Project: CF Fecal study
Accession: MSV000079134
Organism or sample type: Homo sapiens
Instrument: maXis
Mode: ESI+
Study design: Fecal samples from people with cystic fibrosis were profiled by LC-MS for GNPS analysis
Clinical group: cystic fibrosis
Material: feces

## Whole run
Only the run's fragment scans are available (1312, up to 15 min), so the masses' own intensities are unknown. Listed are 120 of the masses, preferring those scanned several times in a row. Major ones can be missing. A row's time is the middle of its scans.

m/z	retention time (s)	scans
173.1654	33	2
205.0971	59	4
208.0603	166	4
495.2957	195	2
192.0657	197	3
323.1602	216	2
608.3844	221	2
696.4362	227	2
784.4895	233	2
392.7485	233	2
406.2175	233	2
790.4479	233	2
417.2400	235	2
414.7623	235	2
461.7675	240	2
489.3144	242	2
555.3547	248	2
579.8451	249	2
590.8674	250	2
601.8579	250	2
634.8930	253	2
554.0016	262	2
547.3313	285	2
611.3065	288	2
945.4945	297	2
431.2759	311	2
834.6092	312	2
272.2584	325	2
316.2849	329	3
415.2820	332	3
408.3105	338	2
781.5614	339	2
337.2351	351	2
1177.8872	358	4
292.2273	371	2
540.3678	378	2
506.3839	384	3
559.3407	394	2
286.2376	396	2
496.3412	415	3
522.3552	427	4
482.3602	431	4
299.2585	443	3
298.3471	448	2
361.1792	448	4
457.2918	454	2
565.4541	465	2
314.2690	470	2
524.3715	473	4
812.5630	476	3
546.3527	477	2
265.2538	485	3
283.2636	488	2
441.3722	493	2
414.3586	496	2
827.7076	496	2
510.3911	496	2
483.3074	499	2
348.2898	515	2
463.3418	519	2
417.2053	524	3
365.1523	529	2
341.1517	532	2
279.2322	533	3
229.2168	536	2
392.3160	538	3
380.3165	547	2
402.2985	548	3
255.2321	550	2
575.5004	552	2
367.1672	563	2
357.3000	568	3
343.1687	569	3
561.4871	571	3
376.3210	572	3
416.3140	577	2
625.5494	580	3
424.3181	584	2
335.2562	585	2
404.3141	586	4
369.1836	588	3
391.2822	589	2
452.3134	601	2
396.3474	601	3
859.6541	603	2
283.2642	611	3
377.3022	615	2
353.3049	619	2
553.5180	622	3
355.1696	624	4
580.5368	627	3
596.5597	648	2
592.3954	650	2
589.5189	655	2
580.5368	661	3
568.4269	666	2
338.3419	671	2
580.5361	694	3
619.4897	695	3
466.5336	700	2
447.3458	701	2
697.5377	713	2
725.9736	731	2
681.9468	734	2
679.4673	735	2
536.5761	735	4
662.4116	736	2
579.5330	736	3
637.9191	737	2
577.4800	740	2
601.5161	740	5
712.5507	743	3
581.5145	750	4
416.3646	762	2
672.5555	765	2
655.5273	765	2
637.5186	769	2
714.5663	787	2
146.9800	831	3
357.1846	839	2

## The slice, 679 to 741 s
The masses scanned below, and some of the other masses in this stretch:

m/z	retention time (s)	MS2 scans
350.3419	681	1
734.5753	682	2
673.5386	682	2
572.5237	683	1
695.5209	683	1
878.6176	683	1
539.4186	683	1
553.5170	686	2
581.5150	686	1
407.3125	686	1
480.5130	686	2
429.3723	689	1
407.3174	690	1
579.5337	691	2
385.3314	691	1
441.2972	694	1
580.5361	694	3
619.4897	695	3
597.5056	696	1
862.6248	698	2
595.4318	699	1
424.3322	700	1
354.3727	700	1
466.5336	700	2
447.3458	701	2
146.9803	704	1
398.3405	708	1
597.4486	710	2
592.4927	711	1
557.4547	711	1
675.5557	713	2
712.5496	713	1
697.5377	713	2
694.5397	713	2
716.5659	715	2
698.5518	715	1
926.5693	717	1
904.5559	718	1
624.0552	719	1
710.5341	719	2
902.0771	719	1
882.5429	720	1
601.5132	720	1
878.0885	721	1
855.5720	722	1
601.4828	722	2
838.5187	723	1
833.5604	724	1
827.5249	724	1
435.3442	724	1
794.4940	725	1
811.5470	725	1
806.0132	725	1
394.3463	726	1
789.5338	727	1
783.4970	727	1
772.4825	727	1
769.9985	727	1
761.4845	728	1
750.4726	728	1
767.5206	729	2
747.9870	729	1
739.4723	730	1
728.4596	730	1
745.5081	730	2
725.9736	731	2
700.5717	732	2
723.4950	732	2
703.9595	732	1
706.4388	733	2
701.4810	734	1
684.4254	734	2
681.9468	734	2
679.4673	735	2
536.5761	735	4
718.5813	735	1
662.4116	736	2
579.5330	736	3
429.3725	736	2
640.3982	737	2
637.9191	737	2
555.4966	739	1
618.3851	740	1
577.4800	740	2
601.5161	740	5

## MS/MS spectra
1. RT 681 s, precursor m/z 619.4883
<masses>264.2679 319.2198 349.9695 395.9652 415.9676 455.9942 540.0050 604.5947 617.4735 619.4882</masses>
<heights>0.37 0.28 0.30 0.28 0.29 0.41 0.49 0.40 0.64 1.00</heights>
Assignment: Tentative composition C33H67N2O8+. This scan alone may not settle the call. Much of the strong signal is not assigned to this ion.

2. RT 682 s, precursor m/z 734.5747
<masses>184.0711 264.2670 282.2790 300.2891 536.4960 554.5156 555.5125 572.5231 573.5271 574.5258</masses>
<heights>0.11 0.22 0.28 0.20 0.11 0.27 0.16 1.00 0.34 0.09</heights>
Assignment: C40H80NO10+; most likely C40H79NO10 as [M+H]+. No structure assigned. Likely class: Sphingolipids.
Fragment ions: 264.2670 C18H34N+; 282.2790 C18H36NO+; 300.2891 C18H38NO2+; 536.4960 C38H64O+•; 554.5156 C34H68NO4+; 555.5125 C38H67O2+; 572.5231 C34H70NO5+

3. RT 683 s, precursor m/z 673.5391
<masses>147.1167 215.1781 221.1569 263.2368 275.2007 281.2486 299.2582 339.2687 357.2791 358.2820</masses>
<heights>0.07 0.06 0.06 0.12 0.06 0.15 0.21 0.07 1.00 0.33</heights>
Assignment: [M+H]+ of C42H72O6; probably CCCCCCCCC=CCCCCCCCC(=O)OC1CCC2(C)C(C1)CC(O)C1C2CC(O)C2(C)C(C(C)CCC(=O)O)CCC12 or a near isomer. Likely class: Steroids and steroid derivatives.
Fragment ions: 147.1167 C11H15+; 215.1781 C16H23+; 263.2368 C18H31O+; 275.2007 C18H27O2+; 281.2486 C18H33O2+; 299.2582 C18H35O3+; 339.2687 C24H35O+; 357.2791 C24H37O2+

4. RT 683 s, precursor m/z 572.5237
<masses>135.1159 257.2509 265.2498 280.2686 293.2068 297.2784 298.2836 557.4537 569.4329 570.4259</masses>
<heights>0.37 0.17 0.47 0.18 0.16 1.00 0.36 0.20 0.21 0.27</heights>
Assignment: Tentative composition C34H70NO5+. Much of the strong signal is not assigned to this ion.

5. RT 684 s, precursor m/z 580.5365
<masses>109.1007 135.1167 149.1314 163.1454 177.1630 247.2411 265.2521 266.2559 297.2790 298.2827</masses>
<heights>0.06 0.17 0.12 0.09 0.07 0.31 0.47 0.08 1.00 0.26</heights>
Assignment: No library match. No confident formula. By mass alone: 135.1167 C10H15+, 109.1007 C8H13+.

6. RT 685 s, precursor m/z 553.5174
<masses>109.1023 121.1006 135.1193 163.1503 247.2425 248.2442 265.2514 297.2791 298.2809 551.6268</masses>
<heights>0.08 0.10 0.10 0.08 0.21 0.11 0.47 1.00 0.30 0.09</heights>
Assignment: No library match. No confident formula. By mass alone: 121.1006 C9H13+.

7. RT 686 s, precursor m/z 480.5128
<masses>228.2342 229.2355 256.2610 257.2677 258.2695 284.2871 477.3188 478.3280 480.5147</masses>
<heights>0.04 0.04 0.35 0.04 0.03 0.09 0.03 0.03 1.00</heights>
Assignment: Ion formula C32H66NO+; adduct and structure open. This scan alone may not settle the call.

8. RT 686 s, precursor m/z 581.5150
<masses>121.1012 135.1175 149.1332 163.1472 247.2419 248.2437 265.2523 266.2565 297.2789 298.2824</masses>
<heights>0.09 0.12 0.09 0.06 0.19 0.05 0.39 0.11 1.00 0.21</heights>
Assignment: Tentative composition C36H69O5+.
Fragment ions: 121.1012 C9H13+; 135.1175 C10H15+; 149.1332 C11H17+; 163.1472 C12H19+; 247.2419 C18H31+; 265.2523 C18H33O+; 297.2789 C19H37O2+

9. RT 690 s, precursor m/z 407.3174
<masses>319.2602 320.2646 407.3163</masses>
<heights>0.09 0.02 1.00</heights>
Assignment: Tentative composition C25H43O4+. May be an in-source fragment.

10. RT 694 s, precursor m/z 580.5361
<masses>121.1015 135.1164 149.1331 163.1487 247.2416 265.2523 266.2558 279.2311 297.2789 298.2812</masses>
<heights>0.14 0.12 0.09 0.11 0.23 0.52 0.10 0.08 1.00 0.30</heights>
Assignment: Tentative composition C37H71O4+. What was isolated is the M+1 isotope of that ion.

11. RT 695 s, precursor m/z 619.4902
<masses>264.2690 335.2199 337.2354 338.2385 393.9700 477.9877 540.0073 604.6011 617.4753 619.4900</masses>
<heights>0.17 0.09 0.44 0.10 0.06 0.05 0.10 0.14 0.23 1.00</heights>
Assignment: Tentative composition C33H67N2O8+. This scan alone may not settle the call.

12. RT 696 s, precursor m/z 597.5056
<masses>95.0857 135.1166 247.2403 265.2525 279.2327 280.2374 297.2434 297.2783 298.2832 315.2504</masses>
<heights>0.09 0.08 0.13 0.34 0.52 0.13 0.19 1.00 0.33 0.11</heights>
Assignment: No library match. No confident formula. By mass alone: 135.1166 C10H15+, 95.0857 C7H11+.

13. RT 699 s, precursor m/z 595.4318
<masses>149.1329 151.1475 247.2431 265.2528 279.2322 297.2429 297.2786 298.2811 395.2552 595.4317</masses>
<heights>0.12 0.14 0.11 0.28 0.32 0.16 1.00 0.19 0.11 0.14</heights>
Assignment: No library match. Formula candidates: C33H59N2O7+ 0.27. By mass alone: 151.1475 C11H19+, 149.1329 C11H17+.

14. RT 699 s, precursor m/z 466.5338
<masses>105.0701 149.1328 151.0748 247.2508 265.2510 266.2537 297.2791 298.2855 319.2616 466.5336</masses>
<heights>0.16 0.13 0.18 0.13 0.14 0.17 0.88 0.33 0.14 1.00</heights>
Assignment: Tentative composition C32H68N+. This scan alone may not settle the call. Much of the strong signal is not assigned to this ion.

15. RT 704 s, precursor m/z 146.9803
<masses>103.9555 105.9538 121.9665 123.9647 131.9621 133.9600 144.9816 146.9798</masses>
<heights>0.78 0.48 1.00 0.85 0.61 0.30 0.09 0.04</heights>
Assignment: Likely inorganic or metal-containing ion.

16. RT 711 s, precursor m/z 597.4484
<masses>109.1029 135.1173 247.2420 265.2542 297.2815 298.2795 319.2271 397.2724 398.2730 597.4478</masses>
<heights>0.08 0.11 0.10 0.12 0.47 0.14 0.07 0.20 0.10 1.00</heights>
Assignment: Tentative composition C36H62NaO5+. This scan alone may not settle the call.

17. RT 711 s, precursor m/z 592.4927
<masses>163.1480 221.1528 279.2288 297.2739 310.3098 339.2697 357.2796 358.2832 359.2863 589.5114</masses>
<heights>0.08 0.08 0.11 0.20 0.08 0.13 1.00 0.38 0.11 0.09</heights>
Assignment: Tentative composition C36H66NO5+. Another ion of the same compound would help confirm this. Much of the strong signal is not assigned to this ion.

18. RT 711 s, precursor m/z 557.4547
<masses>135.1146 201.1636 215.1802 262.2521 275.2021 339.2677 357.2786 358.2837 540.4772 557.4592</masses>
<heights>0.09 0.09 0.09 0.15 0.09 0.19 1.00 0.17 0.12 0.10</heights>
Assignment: Tentative composition C36H61O4+.
Fragment ions: 201.1636 C15H21+; 215.1802 C16H23+; 275.2021 C18H27O2+; 339.2677 C24H35O+; 357.2786 C24H37O2+; 557.4592 precursor

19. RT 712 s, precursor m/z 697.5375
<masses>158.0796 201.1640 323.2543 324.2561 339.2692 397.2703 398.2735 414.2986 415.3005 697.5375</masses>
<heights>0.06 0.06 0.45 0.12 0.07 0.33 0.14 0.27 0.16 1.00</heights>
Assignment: C42H74NaO6+; most likely C42H74O6 as [M+Na]+. No structure assigned. Likely class: Steroids and steroid derivatives. Another ion of the same compound would help confirm this.
Fragment ions: 201.1640 C15H21+; 323.2543 C18H36NaO3+; 339.2692 C24H35O+; 397.2703 C24H38NaO3+; 415.3005 C21H44NaO6+

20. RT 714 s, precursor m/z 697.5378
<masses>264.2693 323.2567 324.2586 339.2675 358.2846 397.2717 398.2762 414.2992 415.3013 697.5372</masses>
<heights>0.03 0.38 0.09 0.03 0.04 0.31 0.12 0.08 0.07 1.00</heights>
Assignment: Tentative composition C42H74NaO6+.
Fragment ions: 397.2717 C24H38NaO3+; 415.3013 C21H44NaO6+; 697.5372 precursor
Chance of each structure for C42H74O6 [M+Na]+: CCCCCCC(O)CCCCCCCCCCC(=O)OC1CCC2(C)C(CCC3C2CC(O)C2(C)C(C(C)CCC(=O)O)CCC32)C1 (in silico) (0.11); none of these (0.89)

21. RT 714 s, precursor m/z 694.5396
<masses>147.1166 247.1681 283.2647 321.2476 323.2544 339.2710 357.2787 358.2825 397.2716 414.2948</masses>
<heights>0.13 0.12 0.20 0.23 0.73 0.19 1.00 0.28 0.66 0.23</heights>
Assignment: Tentative composition C44H72NO5+. This scan alone may not settle the call.

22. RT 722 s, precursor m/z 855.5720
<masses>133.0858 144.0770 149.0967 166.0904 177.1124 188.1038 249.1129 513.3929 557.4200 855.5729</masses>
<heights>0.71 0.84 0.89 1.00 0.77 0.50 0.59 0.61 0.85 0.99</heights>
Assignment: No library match. No confident formula. By mass alone: 149.0967 C10H13O+.

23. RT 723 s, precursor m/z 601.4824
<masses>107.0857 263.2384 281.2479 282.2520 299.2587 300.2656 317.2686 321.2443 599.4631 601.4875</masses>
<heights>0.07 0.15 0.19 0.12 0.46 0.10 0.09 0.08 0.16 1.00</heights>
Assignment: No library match. No confident formula. By mass alone: 107.0857 C8H11+.

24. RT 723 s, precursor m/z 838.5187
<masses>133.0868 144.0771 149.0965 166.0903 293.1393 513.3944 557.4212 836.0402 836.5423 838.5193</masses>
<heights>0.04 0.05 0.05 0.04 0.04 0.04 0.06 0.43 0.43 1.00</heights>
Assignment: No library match. No confident formula. By mass alone: 149.0965 C10H13O+, 133.0868 C6H13O3+.

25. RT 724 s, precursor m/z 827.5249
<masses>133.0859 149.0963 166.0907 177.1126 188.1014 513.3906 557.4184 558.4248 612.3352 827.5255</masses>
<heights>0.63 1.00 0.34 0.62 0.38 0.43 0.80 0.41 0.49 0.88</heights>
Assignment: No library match. No confident formula.

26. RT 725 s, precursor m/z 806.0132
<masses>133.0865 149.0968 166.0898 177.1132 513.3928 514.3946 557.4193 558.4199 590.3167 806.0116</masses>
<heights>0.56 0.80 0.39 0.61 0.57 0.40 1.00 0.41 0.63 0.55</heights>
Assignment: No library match. No confident formula. By mass alone: 149.0968 C10H13O+, 133.0865 C6H13O3+.

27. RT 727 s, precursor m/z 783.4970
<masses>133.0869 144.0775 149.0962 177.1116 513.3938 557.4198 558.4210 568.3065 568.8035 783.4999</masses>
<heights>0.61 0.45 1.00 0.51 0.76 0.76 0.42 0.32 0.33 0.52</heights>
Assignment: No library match. No confident formula. By mass alone: 133.0869 C6H13O3+.

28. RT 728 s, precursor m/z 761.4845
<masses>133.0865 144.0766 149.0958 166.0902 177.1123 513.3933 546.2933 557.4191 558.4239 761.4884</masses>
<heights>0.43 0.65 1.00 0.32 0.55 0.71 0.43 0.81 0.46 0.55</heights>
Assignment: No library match. No confident formula. By mass alone: 133.0865 C6H13O3+.

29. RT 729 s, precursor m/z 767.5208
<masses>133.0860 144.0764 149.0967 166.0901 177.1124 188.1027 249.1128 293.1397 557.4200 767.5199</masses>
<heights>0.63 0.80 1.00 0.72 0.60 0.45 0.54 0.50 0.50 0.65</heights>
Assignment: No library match. No confident formula. By mass alone: 149.0967 C10H13O+, 144.0764 C5H10N3O2+.

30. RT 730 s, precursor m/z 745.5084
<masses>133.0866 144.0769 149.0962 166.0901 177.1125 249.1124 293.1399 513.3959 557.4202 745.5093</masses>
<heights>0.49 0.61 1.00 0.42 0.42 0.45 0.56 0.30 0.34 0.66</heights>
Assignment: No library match. No confident formula. By mass alone: 133.0866 C6H13O3+.

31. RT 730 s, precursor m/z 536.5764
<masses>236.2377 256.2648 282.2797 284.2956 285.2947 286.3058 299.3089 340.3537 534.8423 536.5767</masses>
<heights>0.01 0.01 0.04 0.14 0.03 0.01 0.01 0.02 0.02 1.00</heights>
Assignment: [M+H]+ of C36H73NO; a weak lead is N-octadecyloctadecanamide, CCCCCCCCCCCCCCCCCCNC(=O)CCCCCCCCCCCCCCCCC or something close to it.
Fragment ions: 236.2377 C16H30N+; 256.2648 C16H34NO+; 282.2797 C18H36NO+; 284.2956 C18H38NO+; 536.5767 precursor

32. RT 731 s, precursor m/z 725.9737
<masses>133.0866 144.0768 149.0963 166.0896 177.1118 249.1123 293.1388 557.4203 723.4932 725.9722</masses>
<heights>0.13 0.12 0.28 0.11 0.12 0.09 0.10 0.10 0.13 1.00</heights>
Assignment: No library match. No confident formula. By mass alone: 133.0866 C6H13O3+.

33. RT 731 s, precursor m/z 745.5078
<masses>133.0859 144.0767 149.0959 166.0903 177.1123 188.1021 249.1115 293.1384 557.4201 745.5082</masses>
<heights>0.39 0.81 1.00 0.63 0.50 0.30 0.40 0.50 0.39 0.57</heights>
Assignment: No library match. No confident formula.

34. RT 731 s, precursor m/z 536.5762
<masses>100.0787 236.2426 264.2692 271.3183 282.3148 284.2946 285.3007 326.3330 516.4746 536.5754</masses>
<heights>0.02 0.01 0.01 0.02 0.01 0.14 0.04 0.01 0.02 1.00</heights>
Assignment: [M+H]+ of C36H73NO; a weak lead is N-octadecyloctadecanamide, CCCCCCCCCCCCCCCCCCNC(=O)CCCCCCCCCCCCCCCCC or something close to it.
Fragment ions: 264.2692 C18H34N+; 282.3148 C19H40N+; 284.2946 C18H38NO+; 536.5754 precursor

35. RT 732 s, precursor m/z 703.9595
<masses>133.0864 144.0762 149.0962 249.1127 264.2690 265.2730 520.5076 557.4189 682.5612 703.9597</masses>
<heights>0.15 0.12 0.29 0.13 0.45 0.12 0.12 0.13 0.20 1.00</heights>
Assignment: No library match. No confident formula. By mass alone: 144.0762 C5H10N3O2+, 133.0864 C6H13O3+.

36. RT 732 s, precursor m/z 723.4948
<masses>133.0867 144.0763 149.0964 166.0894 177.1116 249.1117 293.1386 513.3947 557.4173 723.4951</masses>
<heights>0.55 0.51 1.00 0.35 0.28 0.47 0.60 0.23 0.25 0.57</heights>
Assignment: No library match. No confident formula. By mass alone: 144.0763 C5H10N3O2+, 133.0867 C6H13O3+.

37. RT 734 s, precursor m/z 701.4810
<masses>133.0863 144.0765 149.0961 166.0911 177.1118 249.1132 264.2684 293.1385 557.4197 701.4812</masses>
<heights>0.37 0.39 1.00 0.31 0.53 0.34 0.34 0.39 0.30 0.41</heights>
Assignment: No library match. No confident formula. By mass alone: 133.0863 C6H13O3+.

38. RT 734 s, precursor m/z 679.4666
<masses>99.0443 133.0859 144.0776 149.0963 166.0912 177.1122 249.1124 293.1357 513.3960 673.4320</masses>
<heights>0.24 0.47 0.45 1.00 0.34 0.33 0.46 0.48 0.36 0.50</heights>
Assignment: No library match. No confident formula. By mass alone: 99.0443 C5H7O2+.

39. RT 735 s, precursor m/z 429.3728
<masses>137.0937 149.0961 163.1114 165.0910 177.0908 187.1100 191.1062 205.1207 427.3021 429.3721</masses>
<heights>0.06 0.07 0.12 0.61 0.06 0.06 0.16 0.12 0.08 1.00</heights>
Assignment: Tentative composition C29H49O2+. Likely class: Prenol lipids.
Fragment ions: 149.0961 C10H13O+; 163.1114 C11H15O+; 165.0910 C10H13O2+; 177.0908 C11H13O2+; 191.1062 C12H15O2+; 429.3721 precursor

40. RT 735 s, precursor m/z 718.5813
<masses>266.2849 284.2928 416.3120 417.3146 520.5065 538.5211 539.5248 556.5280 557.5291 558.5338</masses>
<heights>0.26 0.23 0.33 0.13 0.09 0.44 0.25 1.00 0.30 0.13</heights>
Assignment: A weak lead: HexCer 34:0;O3, C40H79NO9, [M+H]+.
Fragment ions: 266.2849 C18H36N+; 520.5065 C34H66NO2+; 538.5211 C34H68NO3+; 556.5280 C34H70NO4+

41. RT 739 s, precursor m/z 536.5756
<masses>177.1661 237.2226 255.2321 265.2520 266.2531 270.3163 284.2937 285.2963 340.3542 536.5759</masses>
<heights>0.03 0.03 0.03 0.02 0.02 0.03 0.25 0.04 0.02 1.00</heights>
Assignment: [M+H]+ of C36H73NO; a weak lead is N-octadecyloctadecanamide, CCCCCCCCCCCCCCCCCCNC(=O)CCCCCCCCCCCCCCCCC or something close to it.
Fragment ions: 237.2226 C16H29O+; 265.2520 C18H33O+; 270.3163 C18H40N+; 284.2937 C18H38NO+; 536.5759 precursor

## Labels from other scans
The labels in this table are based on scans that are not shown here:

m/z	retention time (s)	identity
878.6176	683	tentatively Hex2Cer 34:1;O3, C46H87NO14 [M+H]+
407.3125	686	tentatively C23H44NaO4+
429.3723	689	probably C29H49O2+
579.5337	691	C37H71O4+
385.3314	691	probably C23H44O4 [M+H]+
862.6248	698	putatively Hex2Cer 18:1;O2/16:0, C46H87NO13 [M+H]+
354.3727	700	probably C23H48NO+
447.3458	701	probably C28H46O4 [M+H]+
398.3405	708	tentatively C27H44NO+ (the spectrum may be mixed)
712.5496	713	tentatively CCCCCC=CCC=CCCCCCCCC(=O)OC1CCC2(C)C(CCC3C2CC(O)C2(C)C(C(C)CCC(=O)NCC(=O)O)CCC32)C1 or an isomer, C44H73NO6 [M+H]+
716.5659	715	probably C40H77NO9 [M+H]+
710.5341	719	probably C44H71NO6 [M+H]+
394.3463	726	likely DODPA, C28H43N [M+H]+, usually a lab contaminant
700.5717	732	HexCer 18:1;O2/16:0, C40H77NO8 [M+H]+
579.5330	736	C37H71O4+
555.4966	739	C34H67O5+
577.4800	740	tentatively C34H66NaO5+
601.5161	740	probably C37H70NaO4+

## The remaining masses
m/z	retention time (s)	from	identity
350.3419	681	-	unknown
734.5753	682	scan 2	probably C40H79NO10 [M+H]+
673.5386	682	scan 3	likely CCCCCCCCC=CCCCCCCCC(=O)OC1CCC2(C)C(C1)CC(O)C1C2CC(O)C2(C)C(C(C)CCC(=O)O)CCC12 or an isomer, C42H72O6 [M+H]+
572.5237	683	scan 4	tentatively C34H70NO5+ (the spectrum may be mixed)
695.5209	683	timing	probably [M+Na]+ of the molecule that gives 673.5386 (C42H72O6)
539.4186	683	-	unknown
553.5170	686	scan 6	unknown
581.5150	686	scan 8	tentatively C36H69O5+
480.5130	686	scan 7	probably C32H66NO+
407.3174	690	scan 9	tentatively C25H43O4+
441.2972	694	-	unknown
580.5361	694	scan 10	perhaps an isotope peak of C37H71O4+
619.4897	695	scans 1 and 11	tentatively C33H67N2O8+ (the spectrum may be mixed)
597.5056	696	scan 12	unknown
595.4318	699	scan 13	unknown
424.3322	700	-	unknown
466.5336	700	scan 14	tentatively C32H68N+ (the spectrum may be mixed)
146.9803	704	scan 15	probably an inorganic or metal-containing ion
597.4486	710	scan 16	tentatively C36H62NaO5+
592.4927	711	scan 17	tentatively C36H66NO5+ (the spectrum may be mixed)
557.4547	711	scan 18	tentatively C36H61O4+
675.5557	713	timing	probably [M+H]+ of the molecule that gives 697.5377 (C42H74O6)
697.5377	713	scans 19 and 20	probably C42H74O6 [M+Na]+
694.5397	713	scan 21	tentatively C44H72NO5+
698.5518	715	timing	probably [M+H-H2O]+ of the molecule that gives 716.5659 (C40H77NO9)
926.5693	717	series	probably a PEG-type polymer or detergent, in a series with steps of C2H4O
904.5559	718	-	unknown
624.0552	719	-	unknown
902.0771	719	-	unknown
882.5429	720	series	probably a PEG-type polymer or detergent, in a series with steps of C2H4O
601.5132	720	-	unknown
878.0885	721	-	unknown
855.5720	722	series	probably a PEG-type polymer or detergent, in a series with steps of C2H4O
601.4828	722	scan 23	unknown
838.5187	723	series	probably a PEG-type polymer or detergent, in a series with steps of C2H4O
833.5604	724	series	probably a PEG-type polymer or detergent, in a series with steps of C2H4O
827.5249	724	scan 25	unknown
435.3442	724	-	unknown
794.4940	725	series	probably a PEG-type polymer or detergent, in a series with steps of C2H4O
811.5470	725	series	probably a PEG-type polymer or detergent, in a series with steps of C2H4O
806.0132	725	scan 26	unknown
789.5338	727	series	probably a PEG-type polymer or detergent, in a series with steps of C2H4O
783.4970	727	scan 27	unknown
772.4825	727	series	probably a PEG-type polymer or detergent, in a series with steps of C2H4O
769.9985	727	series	probably a PEG-type polymer or detergent, in a series with steps of C2H4O
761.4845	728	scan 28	unknown
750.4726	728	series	probably a PEG-type polymer or detergent, in a series with steps of C2H4O
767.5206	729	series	probably a PEG-type polymer or detergent, in a series with steps of C2H4O
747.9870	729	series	probably a PEG-type polymer or detergent, in a series with steps of C2H4O
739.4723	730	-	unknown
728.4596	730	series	probably a PEG-type polymer or detergent, in a series with steps of C2H4O
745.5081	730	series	probably a PEG-type polymer or detergent, in a series with steps of C2H4O
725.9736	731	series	probably a PEG-type polymer or detergent, in a series with steps of C2H4O
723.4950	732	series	probably a PEG-type polymer or detergent, in a series with steps of C2H4O
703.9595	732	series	probably a PEG-type polymer or detergent, in a series with steps of C2H4O
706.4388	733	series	probably a PEG-type polymer or detergent, in a series with steps of C2H4O
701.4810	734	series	probably a PEG-type polymer or detergent, in a series with steps of C2H4O
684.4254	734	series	probably a PEG-type polymer or detergent, in a series with steps of C2H4O
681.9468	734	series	probably a PEG-type polymer or detergent, in a series with steps of C2H4O
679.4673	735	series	probably a PEG-type polymer or detergent, in a series with steps of C2H4O
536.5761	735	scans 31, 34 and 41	tentatively N-octadecyloctadecanamide or an isomer, C36H73NO [M+H]+, usually a lab contaminant
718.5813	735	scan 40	tentatively HexCer 34:0;O3, C40H79NO9 [M+H]+
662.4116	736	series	probably a PEG-type polymer or detergent, in a series with steps of C2H4O
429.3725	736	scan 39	tentatively C29H49O2+
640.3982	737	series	probably a PEG-type polymer or detergent, in a series with steps of C2H4O
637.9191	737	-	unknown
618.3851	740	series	probably a PEG-type polymer or detergent, in a series with steps of C2H4O

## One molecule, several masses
- At 682 s, 2 masses probably come from one molecule, likely CCCCCCCCC=CCCCCCCCC(=O)OC1CCC2(C)C(C1)CC(O)C1C2CC(O)C2(C)C(C(C)CCC(=O)O)CCC12 or an isomer (C42H72O6): 673.5386 [M+H]+ and 695.5209 [M+Na]+.
- At 713 s, 2 masses probably come from one molecule, C42H74O6: 697.5377 [M+Na]+ and 675.5557 [M+H]+.
- At 715 s, 2 masses probably come from one molecule, C40H77NO9: 716.5659 [M+H]+ and 698.5518 [M+H-H2O]+.